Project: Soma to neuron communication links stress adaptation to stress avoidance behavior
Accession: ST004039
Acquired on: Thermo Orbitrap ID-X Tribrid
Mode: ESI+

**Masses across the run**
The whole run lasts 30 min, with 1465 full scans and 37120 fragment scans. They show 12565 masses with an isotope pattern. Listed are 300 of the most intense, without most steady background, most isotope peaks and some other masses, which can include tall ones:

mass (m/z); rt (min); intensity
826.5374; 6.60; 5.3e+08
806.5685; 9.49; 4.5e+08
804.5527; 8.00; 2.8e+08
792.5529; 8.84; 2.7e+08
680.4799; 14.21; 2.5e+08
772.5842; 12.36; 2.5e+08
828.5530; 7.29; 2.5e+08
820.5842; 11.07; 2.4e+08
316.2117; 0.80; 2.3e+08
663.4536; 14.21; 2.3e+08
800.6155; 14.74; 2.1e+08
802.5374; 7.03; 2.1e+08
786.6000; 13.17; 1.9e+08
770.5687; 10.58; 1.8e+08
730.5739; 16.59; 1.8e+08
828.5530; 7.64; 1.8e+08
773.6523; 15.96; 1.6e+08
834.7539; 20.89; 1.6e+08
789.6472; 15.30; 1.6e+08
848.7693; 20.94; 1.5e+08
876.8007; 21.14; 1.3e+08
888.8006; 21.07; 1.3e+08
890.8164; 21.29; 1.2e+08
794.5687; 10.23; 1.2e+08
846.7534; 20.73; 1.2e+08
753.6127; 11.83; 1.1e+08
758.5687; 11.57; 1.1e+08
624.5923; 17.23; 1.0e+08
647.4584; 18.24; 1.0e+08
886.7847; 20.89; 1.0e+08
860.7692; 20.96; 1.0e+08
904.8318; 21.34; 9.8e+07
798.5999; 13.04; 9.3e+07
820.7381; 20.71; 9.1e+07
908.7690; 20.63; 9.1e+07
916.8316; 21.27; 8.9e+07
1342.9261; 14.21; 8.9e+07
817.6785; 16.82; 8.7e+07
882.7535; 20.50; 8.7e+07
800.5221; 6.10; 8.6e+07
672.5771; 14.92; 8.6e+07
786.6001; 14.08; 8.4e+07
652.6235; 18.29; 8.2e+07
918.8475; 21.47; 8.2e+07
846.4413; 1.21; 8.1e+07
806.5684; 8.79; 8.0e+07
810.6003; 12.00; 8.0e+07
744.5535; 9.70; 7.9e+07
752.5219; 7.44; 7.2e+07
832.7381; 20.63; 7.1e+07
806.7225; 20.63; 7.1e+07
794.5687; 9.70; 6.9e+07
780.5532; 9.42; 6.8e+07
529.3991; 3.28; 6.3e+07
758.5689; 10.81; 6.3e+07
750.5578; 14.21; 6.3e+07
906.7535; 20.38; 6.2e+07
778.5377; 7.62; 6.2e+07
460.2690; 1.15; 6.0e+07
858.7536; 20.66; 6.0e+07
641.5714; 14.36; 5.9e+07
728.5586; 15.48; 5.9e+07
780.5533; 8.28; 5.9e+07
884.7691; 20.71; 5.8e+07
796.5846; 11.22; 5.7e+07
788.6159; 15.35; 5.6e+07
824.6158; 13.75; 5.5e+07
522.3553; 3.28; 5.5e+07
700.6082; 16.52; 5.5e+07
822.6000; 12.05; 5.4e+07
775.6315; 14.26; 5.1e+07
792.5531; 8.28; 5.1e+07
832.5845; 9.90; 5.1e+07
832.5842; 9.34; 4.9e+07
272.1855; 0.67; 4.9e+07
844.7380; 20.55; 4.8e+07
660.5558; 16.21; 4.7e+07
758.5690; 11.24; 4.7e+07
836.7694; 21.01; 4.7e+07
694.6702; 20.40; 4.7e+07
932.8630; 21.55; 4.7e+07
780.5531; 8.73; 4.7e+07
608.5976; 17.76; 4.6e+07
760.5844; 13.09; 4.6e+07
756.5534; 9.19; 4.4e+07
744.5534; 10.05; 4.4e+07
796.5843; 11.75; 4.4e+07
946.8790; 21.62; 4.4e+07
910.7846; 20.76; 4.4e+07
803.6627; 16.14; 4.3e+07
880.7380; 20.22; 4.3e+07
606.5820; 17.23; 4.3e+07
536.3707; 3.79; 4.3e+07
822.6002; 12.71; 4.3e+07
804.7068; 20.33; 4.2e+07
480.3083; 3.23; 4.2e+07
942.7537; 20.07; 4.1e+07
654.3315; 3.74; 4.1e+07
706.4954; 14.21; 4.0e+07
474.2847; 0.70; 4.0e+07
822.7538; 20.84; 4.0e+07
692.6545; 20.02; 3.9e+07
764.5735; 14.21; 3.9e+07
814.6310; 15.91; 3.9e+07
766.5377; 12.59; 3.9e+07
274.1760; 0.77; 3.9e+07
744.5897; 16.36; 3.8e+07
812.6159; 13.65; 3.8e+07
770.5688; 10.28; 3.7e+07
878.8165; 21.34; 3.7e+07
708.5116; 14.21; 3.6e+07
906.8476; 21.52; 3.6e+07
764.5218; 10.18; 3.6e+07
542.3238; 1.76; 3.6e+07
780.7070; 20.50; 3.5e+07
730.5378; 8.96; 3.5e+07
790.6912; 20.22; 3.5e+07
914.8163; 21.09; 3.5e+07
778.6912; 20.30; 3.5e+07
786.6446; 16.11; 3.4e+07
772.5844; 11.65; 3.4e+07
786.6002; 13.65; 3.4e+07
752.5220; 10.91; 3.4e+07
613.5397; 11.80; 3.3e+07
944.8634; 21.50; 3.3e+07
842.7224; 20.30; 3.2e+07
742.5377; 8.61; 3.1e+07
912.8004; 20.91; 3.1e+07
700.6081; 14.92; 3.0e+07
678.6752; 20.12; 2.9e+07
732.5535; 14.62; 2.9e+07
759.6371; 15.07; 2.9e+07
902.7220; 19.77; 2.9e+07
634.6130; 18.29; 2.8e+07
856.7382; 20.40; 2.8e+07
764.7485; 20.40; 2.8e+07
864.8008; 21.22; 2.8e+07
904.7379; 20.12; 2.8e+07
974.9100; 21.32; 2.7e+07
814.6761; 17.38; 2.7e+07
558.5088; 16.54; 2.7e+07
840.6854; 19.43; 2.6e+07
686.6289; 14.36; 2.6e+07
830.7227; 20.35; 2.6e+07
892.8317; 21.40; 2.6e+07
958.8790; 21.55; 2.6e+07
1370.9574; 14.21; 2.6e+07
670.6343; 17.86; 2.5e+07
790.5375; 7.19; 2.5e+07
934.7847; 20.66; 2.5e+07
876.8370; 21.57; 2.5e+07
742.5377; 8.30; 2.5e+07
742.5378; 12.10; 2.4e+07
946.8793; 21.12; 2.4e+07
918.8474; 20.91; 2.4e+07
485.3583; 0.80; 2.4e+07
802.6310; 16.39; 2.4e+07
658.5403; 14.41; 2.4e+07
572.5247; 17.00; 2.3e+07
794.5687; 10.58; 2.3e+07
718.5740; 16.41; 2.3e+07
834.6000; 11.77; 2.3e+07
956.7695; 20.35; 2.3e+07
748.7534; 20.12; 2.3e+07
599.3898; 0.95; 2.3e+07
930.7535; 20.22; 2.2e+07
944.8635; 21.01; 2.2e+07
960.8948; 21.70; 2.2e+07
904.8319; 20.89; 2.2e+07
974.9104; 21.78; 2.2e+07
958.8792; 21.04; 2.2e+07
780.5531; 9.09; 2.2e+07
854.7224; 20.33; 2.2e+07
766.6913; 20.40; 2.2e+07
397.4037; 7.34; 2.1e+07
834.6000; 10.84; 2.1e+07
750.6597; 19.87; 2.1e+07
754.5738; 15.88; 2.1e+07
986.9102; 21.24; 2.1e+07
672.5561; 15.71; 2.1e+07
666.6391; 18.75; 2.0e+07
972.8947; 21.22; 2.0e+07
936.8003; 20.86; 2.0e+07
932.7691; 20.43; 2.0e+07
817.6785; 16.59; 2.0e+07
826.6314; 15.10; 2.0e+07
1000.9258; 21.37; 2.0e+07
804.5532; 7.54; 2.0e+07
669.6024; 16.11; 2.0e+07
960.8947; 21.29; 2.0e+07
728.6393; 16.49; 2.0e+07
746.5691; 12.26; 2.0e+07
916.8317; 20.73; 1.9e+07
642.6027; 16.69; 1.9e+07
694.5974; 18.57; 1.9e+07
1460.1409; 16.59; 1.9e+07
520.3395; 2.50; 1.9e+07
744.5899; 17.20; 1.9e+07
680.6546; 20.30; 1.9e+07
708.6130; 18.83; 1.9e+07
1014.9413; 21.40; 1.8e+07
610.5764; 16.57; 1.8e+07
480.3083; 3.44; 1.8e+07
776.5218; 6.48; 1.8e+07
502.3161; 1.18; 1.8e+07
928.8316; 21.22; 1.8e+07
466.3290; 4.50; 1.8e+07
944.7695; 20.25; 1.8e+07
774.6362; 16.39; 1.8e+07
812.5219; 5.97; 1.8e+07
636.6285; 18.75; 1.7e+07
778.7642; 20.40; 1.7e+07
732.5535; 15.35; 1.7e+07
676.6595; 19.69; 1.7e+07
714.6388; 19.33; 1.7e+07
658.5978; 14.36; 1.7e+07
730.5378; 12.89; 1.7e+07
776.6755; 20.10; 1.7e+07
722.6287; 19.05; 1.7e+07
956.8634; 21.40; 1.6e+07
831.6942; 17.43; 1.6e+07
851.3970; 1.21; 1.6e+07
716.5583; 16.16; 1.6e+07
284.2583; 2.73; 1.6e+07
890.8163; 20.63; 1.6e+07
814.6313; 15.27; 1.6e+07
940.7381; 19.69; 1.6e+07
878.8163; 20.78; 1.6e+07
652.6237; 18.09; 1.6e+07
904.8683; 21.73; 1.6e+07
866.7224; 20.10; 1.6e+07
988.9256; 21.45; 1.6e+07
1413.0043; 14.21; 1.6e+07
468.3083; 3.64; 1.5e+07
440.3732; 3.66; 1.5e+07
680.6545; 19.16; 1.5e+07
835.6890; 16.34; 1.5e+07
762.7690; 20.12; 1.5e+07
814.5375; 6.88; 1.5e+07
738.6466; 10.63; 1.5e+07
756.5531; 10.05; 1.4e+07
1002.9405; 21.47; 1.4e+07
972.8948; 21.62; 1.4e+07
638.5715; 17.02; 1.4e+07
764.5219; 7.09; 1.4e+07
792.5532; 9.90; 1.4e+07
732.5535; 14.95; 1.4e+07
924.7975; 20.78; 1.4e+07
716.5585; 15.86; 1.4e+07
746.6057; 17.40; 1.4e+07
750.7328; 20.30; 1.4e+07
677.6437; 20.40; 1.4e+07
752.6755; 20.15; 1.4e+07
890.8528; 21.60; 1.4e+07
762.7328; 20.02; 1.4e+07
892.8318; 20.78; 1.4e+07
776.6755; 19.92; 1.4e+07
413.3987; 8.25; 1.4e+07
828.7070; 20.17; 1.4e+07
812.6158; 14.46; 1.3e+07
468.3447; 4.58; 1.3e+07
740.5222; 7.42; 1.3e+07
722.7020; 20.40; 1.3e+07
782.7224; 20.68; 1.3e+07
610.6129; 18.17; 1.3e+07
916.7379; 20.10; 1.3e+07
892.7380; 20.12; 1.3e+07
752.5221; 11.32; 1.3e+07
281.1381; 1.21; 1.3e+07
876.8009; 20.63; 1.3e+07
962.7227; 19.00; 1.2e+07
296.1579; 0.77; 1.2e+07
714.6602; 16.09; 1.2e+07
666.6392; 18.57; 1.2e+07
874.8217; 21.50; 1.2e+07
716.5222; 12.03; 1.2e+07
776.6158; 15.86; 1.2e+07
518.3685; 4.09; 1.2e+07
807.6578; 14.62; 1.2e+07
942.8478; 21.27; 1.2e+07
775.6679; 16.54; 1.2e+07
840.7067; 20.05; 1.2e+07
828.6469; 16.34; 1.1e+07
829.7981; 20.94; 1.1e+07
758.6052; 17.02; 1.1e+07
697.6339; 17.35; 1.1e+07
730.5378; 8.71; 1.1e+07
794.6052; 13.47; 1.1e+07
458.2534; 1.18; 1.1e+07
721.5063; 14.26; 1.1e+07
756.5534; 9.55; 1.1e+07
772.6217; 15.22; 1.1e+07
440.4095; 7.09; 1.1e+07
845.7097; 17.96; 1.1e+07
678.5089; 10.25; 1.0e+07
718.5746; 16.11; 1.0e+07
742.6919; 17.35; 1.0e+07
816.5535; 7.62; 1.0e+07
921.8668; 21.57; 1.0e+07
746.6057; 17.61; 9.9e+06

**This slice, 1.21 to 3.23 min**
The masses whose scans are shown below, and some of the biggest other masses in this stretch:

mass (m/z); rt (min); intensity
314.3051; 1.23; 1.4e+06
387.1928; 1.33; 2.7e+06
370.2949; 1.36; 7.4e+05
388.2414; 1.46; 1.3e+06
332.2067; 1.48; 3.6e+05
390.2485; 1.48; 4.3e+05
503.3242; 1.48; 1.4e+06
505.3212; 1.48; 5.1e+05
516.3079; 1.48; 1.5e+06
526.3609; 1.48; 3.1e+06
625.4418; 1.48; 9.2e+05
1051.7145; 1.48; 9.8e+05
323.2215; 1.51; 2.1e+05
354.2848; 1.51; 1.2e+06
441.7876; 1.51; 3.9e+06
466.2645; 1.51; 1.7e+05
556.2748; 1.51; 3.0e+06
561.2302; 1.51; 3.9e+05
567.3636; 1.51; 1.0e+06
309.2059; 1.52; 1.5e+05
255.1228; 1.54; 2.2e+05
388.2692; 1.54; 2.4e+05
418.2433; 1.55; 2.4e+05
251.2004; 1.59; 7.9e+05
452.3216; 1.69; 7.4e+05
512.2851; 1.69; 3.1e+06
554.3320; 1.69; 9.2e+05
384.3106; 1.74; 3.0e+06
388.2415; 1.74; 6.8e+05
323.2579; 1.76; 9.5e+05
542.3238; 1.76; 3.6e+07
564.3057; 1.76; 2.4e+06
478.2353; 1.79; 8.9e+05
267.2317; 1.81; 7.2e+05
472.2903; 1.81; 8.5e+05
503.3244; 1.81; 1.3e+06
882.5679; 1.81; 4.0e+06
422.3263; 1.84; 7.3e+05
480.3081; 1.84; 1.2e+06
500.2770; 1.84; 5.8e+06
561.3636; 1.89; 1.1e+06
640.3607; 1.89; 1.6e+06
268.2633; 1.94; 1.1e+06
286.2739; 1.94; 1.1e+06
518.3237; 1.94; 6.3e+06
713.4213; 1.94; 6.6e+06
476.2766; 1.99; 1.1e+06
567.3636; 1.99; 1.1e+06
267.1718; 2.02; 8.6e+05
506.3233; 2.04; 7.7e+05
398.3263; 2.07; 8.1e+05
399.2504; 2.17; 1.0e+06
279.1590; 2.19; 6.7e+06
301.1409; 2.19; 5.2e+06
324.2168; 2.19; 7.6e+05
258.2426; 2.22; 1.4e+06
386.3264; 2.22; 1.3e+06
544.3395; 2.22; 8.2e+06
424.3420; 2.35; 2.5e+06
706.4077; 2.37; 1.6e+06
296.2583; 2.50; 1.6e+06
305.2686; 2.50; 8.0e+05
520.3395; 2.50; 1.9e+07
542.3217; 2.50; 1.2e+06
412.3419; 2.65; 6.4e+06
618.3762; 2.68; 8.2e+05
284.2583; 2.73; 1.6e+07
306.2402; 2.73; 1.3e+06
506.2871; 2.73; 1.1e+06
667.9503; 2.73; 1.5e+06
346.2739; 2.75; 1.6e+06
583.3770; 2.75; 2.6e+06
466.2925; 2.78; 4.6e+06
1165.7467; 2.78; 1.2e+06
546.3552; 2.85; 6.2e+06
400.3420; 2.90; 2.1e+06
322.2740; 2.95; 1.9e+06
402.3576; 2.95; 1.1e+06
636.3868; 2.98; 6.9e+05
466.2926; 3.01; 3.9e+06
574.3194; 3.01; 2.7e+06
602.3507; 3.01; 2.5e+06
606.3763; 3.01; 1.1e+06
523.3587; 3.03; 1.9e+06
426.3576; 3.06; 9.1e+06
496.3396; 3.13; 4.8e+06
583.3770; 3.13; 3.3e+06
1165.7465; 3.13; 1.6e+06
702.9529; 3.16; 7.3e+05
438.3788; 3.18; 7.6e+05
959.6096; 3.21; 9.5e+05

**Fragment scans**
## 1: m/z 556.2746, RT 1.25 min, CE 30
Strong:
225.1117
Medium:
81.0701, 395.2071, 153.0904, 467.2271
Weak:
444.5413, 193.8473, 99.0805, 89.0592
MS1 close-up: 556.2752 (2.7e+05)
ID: Ion C27H42NO11+, likely [M+NH4]+ of C27H38O11; structure open. Confidence 0.85. Class: Carboxylic acids and derivatives.
Possible structures for C27H38O11 [M+NH4]+ (probability):
- C=CC(=O)OCC(CC)(COCCC(=O)OCC(CC)(COC(=O)C=C)COC(=O)C=C)COC(=O)C=C (0.46)
- C=CC(=O)OCCC(=O)OCC(CC)(COCC(CC)(COC(=O)C=C)COC(=O)C=C)COC(=O)C=C (in silico) (0.04)
- other (0.50)
Fragment ions:
- 467.2271 C24H35O9+
- 395.2071 C24H29NO4+•
- 225.1117 C12H17O4+
- 153.0904 C9H13O2+
- 99.0805 C6H11O+
- 89.0592 C4H9O2+
- 81.0701 C6H9+

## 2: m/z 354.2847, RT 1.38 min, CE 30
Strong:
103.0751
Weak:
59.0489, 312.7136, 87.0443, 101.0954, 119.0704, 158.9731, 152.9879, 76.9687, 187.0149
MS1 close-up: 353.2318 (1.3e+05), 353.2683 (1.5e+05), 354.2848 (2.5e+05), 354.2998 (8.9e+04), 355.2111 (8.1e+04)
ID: Ion C17H40NO6+, likely [M+NH4]+ of C17H36O6; structure open. Confidence 0.91. Class: Organooxygen compounds.
Possible structures for C17H36O6 [M+NH4]+ (probability):
- CCCCOCCOCCOCOCCOCCOCCCC (0.42)
- other (0.58)
Fragment ions:
- 119.0704 C5H11O3+
- 103.0751 C5H11O2+
- 101.0954 C6H13O+
- 87.0443 C4H7O2+
- 59.0489 C3H7O+

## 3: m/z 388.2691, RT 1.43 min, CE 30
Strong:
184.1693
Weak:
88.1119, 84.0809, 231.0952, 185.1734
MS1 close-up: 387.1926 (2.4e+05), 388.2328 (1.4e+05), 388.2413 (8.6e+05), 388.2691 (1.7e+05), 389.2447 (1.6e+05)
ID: Ion formula probably C20H38NO6+. A better scan would help confirm this. Confidence 0.75. The spectrum may be mixed.
Fragment ions:
- 184.1693 C11H22NO+
- 88.1119 C5H14N+
- 84.0809 C5H10N+

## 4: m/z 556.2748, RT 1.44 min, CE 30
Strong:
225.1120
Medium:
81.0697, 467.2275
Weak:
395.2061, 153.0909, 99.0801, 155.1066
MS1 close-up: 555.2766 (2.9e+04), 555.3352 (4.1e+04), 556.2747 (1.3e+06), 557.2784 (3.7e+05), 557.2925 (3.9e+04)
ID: Ion C27H42NO11+, likely [M+NH4]+ of C27H38O11; structure open. Confidence 0.86. Class: Carboxylic acids and derivatives.
Possible structures for C27H38O11 [M+NH4]+ (probability):
- C=CC(=O)OCC(CC)(COCCC(=O)OCC(CC)(COC(=O)C=C)COC(=O)C=C)COC(=O)C=C (0.46)
- C=CC(=O)OCCC(=O)OCC(CC)(COCC(CC)(COC(=O)C=C)COC(=O)C=C)COC(=O)C=C (in silico) (0.04)
- other (0.50)
Fragment ions:
- 467.2275 C24H35O9+
- 395.2061 C21H31O7+
- 225.1120 C12H17O4+
- 153.0909 C9H13O2+
- 99.0801 C6H11O+
- 81.0697 C6H9+

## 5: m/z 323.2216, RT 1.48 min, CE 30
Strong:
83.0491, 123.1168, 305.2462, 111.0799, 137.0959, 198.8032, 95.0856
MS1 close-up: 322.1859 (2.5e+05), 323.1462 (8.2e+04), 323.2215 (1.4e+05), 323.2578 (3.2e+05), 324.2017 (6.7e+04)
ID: Composition C19H31O4+; not identified further. Confidence 0.92.
Fragment ions:
- 137.0959 C9H13O+
- 123.1168 C9H15+
- 111.0799 C7H11O+
- 95.0856 C7H11+
- 83.0491 C5H7O+

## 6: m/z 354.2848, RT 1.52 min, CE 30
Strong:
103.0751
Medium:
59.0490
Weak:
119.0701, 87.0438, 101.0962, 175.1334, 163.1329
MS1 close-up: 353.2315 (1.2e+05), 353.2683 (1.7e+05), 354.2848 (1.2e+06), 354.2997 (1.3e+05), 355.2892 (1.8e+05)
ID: Ion C17H40NO6+, likely [M+NH4]+ of C17H36O6; structure open. Confidence 0.94. Class: Organooxygen compounds.
Possible structures for C17H36O6 [M+NH4]+ (probability):
- CCCCOCCOCCOCOCCOCCOCCCC (0.42)
- other (0.58)
Fragment ions:
- 119.0701 C5H11O3+
- 103.0751 C5H11O2+
- 101.0962 C6H13O+
- 87.0438 C4H7O2+
- 59.0490 C3H7O+

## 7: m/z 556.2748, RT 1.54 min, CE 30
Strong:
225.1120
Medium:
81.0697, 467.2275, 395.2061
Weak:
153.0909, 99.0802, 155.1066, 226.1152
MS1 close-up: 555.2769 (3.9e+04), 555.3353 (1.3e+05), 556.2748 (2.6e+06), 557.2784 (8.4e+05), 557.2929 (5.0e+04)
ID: Ion C27H42NO11+, likely [M+NH4]+ of C27H38O11; structure open. Confidence 0.86. Class: Carboxylic acids and derivatives.
Possible structures for C27H38O11 [M+NH4]+ (probability):
- C=CC(=O)OCC(CC)(COCCC(=O)OCC(CC)(COC(=O)C=C)COC(=O)C=C)COC(=O)C=C (0.46)
- C=CC(=O)OCCC(=O)OCC(CC)(COCC(CC)(COC(=O)C=C)COC(=O)C=C)COC(=O)C=C (in silico) (0.04)
- other (0.50)
Fragment ions:
- 467.2275 C24H35O9+
- 395.2061 C21H31O7+
- 225.1120 C12H17O4+
- 155.1066 C9H15O2+
- 153.0909 C9H13O2+
- 99.0802 C6H11O+
- 81.0697 C6H9+

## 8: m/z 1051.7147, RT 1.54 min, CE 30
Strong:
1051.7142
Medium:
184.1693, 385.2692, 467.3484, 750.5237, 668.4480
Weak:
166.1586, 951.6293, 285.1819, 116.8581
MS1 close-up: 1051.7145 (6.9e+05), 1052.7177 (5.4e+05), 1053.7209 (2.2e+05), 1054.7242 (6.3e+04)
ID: Small ions: 166.1586 C11H20N+.

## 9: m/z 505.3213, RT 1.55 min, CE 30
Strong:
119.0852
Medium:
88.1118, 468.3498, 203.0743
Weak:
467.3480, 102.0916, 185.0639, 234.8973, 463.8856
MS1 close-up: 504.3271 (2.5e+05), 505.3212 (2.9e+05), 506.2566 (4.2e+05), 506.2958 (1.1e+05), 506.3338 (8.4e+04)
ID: Small ions: 119.0852 C9H11+, 102.0916 C5H12NO+, 88.1118 C5H14N+.

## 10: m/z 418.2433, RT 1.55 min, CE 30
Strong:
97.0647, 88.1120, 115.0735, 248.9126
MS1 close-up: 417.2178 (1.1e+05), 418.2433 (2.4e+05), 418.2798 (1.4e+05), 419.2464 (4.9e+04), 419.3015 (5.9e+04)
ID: Ion formula probably C20H36NO8+. Confidence 0.52.
Fragment ions:
- 97.0647 C6H9O+
- 88.1120 C5H14N+

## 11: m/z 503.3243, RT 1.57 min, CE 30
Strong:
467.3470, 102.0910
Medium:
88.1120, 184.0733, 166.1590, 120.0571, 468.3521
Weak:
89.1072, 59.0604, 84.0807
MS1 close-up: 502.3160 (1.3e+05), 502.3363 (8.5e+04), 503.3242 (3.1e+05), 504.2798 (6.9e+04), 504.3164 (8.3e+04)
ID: Precursor loses HCl to 467.3470. Small ions: 166.1590 C11H20N+, 102.0910 C5H12NO+, 89.1072 C4H13N2+, 88.1120 C5H14N+, 84.0807 C5H10N+, 59.0604 C2H7N2+. Formula candidates: C26H48ClN2O5+ 0.08.

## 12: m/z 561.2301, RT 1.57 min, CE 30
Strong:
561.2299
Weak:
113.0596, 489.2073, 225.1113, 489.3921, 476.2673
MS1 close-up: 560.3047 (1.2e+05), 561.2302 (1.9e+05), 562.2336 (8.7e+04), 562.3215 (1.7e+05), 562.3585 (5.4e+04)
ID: This mass peaks at the same time as that of scan 1, and the two masses fit one molecule, C27H38O11, as [M+NH4]+ there and [M+Na]+ here. The ion is then C27H38NaO11+.
Fragment ions:
- 561.2299 C27H38NaO11+ precursor
- 489.2073 C24H34NaO9+
- 225.1113 C12H17O4+
- 113.0596 C6H9O2+

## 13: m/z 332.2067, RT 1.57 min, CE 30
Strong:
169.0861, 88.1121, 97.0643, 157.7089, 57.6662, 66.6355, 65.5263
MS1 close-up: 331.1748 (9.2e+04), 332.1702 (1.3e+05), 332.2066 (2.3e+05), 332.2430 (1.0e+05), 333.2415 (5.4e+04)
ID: Ion formula probably C16H30NO6+. A better scan would help confirm this. Confidence 0.69. The spectrum may be mixed.
Fragment ions:
- 169.0861 C9H13O3+
- 97.0643 C6H9O+
- 88.1121 C5H14N+

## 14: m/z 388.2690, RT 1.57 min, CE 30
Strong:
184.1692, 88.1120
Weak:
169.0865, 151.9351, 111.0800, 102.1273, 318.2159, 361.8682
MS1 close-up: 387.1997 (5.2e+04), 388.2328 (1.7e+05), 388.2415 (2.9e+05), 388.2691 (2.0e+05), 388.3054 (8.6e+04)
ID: Ion formula probably C20H38NO6+. Confidence 0.58. The spectrum may be mixed.
Fragment ions:
- 184.1692 C11H22NO+
- 169.0865 C9H13O3+
- 111.0800 C7H11O+
- 102.1273 C6H16N+
- 88.1120 C5H14N+

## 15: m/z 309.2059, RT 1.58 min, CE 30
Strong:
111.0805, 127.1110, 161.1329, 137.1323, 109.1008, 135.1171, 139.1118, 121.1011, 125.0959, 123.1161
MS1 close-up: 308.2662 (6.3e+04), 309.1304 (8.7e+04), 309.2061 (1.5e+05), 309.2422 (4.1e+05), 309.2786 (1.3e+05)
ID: Composition C18H29O4+; not identified further. Confidence 0.97.
Possible structures for C18H28O4 [M+H]+ (probability):
- CC(C)=CCCC(C)=CCCC(C)=CCOC(=O)CC(=O)O (0.26)
- CC(=O)OCC=CCCC(C)=CCCC(C)=CCOC(C)=O (0.03)
- other (0.71)
Fragment ions:
- 161.1329 C12H17+
- 139.1118 C9H15O+
- 137.1323 C10H17+
- 135.1171 C10H15+
- 127.1110 C8H15O+
- 125.0959 C8H13O+
- 123.1161 C9H15+
- 121.1011 C9H13+
- 111.0805 C7H11O+
- 109.1008 C8H13+

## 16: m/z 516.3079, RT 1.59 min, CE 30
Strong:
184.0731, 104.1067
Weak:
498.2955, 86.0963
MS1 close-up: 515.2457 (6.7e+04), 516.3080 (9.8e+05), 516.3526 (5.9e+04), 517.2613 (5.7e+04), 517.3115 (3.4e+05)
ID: [M+H]+ of LPC 18:4, C26H46NO7P (rule-based lipid annotation).
Fragment ions:
- 498.2955 C26H45NO6P+
- 184.0731 C5H15NO4P+
- 104.1067 C5H14NO+
- 86.0963 C5H12N+

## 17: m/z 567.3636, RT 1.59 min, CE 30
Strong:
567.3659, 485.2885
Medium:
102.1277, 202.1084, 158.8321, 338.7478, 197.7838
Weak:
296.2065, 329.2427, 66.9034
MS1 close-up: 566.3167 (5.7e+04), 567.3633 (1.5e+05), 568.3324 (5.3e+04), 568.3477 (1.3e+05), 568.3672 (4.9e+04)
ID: Ion formula probably C30H51N2O8+. A better scan would help confirm this. Confidence 0.73.
Fragment ions:
- 567.3659 C30H51N2O8+ precursor
- 485.2885 C29H41O6+
- 329.2427 C17H33N2O4+
- 296.2065 C13H30NO6+
- 102.1277 C6H16N+

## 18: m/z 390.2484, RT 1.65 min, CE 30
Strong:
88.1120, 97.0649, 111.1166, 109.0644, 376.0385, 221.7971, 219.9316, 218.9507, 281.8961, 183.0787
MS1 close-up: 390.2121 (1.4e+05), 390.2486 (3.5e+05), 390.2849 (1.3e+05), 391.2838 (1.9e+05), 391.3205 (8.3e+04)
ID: Ion formula probably C19H36NO7+. A better scan would help confirm this. Confidence 0.86.
Fragment ions:
- 111.1166 C8H15+
- 109.0644 C7H9O+
- 97.0649 C6H9O+
- 88.1120 C5H14N+

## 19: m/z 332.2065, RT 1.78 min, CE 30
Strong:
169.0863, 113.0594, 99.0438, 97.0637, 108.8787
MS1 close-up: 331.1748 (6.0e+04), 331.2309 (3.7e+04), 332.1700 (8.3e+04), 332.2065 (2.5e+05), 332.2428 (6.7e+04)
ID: Ion formula probably C16H30NO6+. Confidence 0.60.
Fragment ions:
- 169.0863 C9H13O3+
- 113.0594 C6H9O2+
- 99.0438 C5H7O2+
- 97.0637 C6H9O+

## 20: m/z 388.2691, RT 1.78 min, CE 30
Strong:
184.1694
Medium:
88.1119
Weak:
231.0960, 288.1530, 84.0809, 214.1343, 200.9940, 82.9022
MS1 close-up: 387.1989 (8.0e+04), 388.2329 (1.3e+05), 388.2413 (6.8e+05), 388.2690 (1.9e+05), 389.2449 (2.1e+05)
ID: Ion formula probably C20H38NO6+. A better scan would help confirm this. Confidence 0.71. The spectrum may be mixed.
Fragment ions:
- 184.1694 C11H22NO+
- 88.1119 C5H14N+
- 84.0809 C5H10N+

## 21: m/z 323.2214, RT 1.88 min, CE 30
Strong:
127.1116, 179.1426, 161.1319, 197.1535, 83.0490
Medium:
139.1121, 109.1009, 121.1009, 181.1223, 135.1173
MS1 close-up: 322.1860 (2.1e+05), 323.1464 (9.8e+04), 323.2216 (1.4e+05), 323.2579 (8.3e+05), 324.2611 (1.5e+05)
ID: Composition C19H31O4+; not identified further. Confidence 0.92.
Fragment ions:
- 197.1535 C12H21O2+
- 181.1223 C11H17O2+
- 179.1426 C12H19O+
- 161.1319 C12H17+
- 139.1121 C9H15O+
- 135.1173 C10H15+
- 127.1116 C8H15O+
- 121.1009 C9H13+
- 109.1009 C8H13+
- 83.0490 C5H7O+

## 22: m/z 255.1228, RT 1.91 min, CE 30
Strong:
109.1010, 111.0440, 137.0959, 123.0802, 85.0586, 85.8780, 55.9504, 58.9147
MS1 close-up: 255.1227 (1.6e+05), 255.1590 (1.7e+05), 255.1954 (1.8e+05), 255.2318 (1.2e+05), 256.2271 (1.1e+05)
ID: Ion formula probably C13H19O5+. A better scan would help confirm this. Confidence 0.89. The spectrum may be mixed.
Possible structures for C13H18O5 [M+H]+ (probability):
- COCOC(=O)C1C(C)C=CC2COC(=O)C21C (0.15)
- CCOC(=O)C12C(=O)OC3C(O)C(CC31)C2(C)C (0.07)
- COC(=O)CC(=O)OC(C)(C)C1CC2C=CC1O2 (0.06)
- COCOC(=O)C1(C)C(C)C=CC2COC(=O)C21 (0.06)
- other (0.66)
Fragment ions:
- 137.0959 C9H13O+
- 123.0802 C8H11O+
- 111.0440 C6H7O2+
- 109.1010 C8H13+

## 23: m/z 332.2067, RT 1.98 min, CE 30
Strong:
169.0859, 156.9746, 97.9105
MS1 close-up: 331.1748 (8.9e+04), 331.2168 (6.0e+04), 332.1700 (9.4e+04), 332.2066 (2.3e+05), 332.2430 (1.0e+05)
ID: Ion formula probably C16H30NO6+. A better scan would help confirm this.

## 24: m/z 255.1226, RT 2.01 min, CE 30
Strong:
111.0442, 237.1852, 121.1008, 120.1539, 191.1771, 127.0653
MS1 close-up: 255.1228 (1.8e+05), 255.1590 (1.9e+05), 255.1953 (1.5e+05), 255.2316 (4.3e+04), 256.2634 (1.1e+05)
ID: Ion formula probably C13H19O5+. A better scan would help confirm this. Much of the strong signal is not assigned to this ion. The spectrum may be mixed.

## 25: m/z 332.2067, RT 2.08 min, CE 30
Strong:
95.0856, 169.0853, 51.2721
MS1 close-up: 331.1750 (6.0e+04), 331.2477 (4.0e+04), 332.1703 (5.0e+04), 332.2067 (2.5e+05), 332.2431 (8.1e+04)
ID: Ion formula probably C16H30NO6+. A better scan would help confirm this. Confidence 0.77.
Fragment ions:
- 169.0853 C9H13O3+
- 95.0856 C7H11+

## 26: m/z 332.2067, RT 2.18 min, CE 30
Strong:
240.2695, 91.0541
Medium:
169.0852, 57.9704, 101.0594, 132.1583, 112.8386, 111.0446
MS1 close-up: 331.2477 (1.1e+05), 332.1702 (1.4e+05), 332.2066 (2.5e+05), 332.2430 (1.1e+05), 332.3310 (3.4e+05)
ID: Ion formula probably C16H30NO6+. A better scan would help confirm this. The spectrum may be mixed.

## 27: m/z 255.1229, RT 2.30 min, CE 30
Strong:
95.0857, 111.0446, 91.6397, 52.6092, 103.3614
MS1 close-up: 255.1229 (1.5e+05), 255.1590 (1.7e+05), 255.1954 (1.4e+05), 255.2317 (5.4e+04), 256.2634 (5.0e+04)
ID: Ion formula probably C13H19O5+. A better scan would help confirm this. Much of the strong signal is not assigned to this ion. The spectrum may be mixed.

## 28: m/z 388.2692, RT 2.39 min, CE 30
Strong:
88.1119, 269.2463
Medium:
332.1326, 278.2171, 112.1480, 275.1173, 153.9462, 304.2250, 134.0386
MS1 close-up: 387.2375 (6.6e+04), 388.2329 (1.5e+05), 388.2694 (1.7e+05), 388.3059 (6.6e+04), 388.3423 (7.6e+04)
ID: Ion formula probably C20H38NO6+. The spectrum may be mixed.

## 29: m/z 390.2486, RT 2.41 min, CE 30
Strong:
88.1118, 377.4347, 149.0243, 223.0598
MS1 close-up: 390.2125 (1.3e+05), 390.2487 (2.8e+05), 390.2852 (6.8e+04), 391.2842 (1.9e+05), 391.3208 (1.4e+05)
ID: Ion formula probably C19H36NO7+. A better scan would help confirm this.

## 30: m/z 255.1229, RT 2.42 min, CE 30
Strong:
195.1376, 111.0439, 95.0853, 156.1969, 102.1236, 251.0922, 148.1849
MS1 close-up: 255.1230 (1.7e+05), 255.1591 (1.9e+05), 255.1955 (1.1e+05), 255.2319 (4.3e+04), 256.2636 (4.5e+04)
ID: Ion formula probably C13H19O5+. A better scan would help confirm this. Confidence 0.88. The spectrum may be mixed.
Fragment ions:
- 111.0439 C6H7O2+
- 95.0853 C7H11+

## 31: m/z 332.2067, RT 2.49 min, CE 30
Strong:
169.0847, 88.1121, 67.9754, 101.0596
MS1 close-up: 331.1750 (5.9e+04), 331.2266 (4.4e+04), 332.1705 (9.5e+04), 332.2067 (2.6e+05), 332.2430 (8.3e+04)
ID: Ion formula probably C16H30NO6+. A better scan would help confirm this. Confidence 0.78.
Fragment ions:
- 169.0847 C9H13O3+
- 101.0596 C5H9O2+
- 88.1121 C5H14N+

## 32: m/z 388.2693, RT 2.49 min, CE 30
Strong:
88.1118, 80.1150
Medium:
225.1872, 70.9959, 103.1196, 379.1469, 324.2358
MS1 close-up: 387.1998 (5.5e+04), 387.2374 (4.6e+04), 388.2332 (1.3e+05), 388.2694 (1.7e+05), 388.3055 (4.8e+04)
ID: Ion formula probably C20H38NO6+. A better scan would help confirm this. The spectrum may be mixed.

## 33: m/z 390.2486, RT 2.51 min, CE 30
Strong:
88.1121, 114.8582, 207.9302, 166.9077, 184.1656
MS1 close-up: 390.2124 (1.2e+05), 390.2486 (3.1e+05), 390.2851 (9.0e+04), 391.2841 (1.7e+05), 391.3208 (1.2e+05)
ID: Ion formula probably C19H36NO7+. A better scan would help confirm this. Much of the strong signal is not assigned to this ion.

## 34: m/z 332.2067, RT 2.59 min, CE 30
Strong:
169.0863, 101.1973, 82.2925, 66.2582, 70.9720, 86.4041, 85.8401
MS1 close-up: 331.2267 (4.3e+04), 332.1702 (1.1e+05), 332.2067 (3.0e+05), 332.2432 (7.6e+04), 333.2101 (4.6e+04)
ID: Ion formula probably C16H30NO6+. A better scan would help confirm this. Much of the strong signal is not assigned to this ion.

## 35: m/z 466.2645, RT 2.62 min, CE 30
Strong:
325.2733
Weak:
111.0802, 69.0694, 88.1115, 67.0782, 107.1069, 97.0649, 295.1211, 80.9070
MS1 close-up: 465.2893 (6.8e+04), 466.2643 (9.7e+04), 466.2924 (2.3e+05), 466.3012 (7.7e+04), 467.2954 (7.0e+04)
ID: Formula candidates: C21H40NO10+ 0.87. Assuming C21H40NO10+: fragment formulas: 325.2733 C20H37O3+, 111.0802 C7H11O+, 97.0649 C6H9O+, 69.0694 C5H9+. The spectrum may be mixed.

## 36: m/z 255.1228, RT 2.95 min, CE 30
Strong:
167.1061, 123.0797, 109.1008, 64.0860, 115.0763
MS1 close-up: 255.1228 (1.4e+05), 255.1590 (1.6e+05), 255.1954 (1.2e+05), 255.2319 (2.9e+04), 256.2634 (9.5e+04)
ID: Composition C13H19O5+; not identified further. A better scan would help confirm this. Confidence 0.91. The spectrum may be mixed.
Fragment ions:
- 167.1061 C10H15O2+
- 123.0797 C8H11O+
- 109.1008 C8H13+

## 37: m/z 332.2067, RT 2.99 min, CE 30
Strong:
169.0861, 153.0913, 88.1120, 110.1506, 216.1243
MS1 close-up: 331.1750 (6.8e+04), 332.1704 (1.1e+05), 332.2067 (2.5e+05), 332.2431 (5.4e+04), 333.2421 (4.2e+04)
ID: Ion formula probably C16H30NO6+. Confidence 0.58.
Fragment ions:
- 169.0861 C9H13O3+
- 153.0913 C9H13O2+
- 88.1120 C5H14N+

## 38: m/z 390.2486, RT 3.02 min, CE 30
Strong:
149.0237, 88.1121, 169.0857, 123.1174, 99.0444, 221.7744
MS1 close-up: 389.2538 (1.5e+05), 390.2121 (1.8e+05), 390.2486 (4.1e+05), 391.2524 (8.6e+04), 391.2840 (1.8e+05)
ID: Ion formula probably C19H36NO7+. Confidence 0.67.
Fragment ions:
- 169.0857 C9H13O3+
- 149.0237 C8H5O3+
- 123.1174 C9H15+
- 99.0444 C5H7O2+
- 88.1121 C5H14N+

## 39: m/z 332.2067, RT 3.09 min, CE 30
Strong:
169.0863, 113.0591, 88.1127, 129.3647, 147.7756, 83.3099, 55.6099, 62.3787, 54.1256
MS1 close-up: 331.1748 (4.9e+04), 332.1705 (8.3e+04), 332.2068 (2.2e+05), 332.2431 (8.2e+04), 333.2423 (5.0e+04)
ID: Ion formula probably C16H30NO6+. Another ion of the same compound would help confirm this. Much of the strong signal is not assigned to this ion.

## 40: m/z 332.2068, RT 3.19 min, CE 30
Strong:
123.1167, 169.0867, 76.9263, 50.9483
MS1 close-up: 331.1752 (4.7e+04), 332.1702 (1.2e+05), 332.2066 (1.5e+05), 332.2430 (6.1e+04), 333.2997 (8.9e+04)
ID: Ion formula probably C16H30NO6+. A better scan would help confirm this. The spectrum may be mixed.

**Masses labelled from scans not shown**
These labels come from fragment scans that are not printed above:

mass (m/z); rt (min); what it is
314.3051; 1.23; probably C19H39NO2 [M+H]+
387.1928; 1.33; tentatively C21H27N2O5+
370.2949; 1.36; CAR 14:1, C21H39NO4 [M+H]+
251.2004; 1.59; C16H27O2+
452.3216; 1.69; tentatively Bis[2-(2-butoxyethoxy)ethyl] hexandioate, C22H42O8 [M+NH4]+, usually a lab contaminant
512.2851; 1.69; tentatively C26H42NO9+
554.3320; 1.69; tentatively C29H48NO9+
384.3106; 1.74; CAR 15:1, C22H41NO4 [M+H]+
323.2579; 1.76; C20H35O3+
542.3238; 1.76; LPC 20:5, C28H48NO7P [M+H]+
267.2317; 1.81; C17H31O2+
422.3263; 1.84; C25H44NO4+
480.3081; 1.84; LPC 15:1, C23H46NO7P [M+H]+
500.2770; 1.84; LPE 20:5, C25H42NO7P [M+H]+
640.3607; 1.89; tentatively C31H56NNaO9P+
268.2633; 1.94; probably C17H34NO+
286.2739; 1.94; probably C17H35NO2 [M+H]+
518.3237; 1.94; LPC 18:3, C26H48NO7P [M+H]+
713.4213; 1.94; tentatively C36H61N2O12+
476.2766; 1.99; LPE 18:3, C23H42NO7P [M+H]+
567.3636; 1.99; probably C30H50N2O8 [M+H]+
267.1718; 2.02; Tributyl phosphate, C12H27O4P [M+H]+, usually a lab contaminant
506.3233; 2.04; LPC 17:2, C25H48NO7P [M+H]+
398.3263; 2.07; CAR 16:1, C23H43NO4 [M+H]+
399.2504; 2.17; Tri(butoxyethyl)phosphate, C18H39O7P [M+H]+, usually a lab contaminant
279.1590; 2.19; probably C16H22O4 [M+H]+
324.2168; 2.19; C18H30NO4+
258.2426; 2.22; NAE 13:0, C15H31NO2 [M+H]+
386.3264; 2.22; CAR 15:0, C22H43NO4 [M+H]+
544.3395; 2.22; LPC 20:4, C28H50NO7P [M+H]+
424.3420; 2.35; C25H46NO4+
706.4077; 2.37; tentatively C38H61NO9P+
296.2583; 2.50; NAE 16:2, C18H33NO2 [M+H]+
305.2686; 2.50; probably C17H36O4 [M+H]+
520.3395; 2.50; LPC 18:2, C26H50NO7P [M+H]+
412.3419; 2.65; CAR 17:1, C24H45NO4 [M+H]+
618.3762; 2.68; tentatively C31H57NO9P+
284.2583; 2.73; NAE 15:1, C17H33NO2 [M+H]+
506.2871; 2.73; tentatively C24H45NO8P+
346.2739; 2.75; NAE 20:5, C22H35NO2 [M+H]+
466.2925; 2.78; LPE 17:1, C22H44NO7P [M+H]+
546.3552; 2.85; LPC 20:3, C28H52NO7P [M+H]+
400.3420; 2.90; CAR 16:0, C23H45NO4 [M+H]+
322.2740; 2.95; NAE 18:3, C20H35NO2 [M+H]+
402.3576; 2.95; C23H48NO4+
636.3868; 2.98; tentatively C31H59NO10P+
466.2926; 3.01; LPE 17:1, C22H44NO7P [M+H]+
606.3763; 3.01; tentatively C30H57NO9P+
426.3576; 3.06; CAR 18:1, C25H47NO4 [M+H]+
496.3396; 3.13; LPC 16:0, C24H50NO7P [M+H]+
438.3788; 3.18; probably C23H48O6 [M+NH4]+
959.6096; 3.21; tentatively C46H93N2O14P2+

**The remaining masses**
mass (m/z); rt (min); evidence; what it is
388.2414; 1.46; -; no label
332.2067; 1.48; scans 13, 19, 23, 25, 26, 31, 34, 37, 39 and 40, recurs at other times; tentatively C16H30NO6+ (the spectrum may be mixed) (perhaps background, or a peak's tail)
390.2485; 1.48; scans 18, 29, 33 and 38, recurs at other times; tentatively C19H36NO7+ (perhaps background, or a peak's tail)
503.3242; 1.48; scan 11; no label
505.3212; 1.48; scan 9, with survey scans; probably an isotope peak of 503.3242
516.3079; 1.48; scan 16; LPC 18:4, C26H46NO7P [M+H]+
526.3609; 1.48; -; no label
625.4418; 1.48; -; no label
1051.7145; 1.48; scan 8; no label
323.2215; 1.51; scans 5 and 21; C19H31O4+
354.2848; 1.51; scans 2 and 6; probably C17H36O6 [M+NH4]+
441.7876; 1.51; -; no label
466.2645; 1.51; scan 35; no label
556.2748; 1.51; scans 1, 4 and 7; probably C27H38O11 [M+NH4]+
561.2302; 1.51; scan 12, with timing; probably [M+Na]+ of the molecule that gives 556.2748 (C27H38O11)
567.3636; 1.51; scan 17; tentatively C30H51N2O8+
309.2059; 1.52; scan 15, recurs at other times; C18H29O4+ (perhaps background, or a peak's tail)
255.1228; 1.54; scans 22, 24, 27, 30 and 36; tentatively C13H19O5+ (the spectrum may be mixed)
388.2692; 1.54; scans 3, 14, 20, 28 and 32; tentatively C20H38NO6+ (the spectrum may be mixed)
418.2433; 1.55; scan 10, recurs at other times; tentatively C20H36NO8+ (perhaps background, or a peak's tail)
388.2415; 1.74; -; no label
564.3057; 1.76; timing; probably [M+Na]+ of the molecule that gives 542.3238 (LPC 20:5)
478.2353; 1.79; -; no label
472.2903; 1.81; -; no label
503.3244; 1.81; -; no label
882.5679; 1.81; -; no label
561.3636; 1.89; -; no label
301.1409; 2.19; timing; probably [M+Na]+ of the molecule that gives 279.1590 (C16H22O4)
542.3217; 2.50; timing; probably [M+Na]+ of the molecule that gives 520.3395 (LPC 18:2)
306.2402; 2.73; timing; probably [M+Na]+ of the molecule that gives 284.2583 (NAE 15:1)
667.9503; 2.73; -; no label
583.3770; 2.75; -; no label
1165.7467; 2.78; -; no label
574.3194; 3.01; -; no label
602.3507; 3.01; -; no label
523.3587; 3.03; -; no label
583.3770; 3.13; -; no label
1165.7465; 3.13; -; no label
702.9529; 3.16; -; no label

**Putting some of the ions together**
- At 1.51 min, 2 masses probably come from one molecule, C27H38O11: 556.2748 [M+NH4]+ and 561.2302 [M+Na]+.
- At 1.76 min, 2 masses probably come from one molecule, LPC 20:5 (C28H48NO7P): 542.3238 [M+H]+ and 564.3057 [M+Na]+.
- At 2.19 min, 2 masses probably come from one molecule, C16H22O4: 279.1590 [M+H]+ and 301.1409 [M+Na]+.
- At 2.50 min, 2 masses probably come from one molecule, LPC 18:2 (C26H50NO7P): 520.3395 [M+H]+ and 542.3217 [M+Na]+.
- At 2.73 min, 2 masses probably come from one molecule, NAE 15:1 (C17H33NO2): 284.2583 [M+H]+ and 306.2402 [M+Na]+.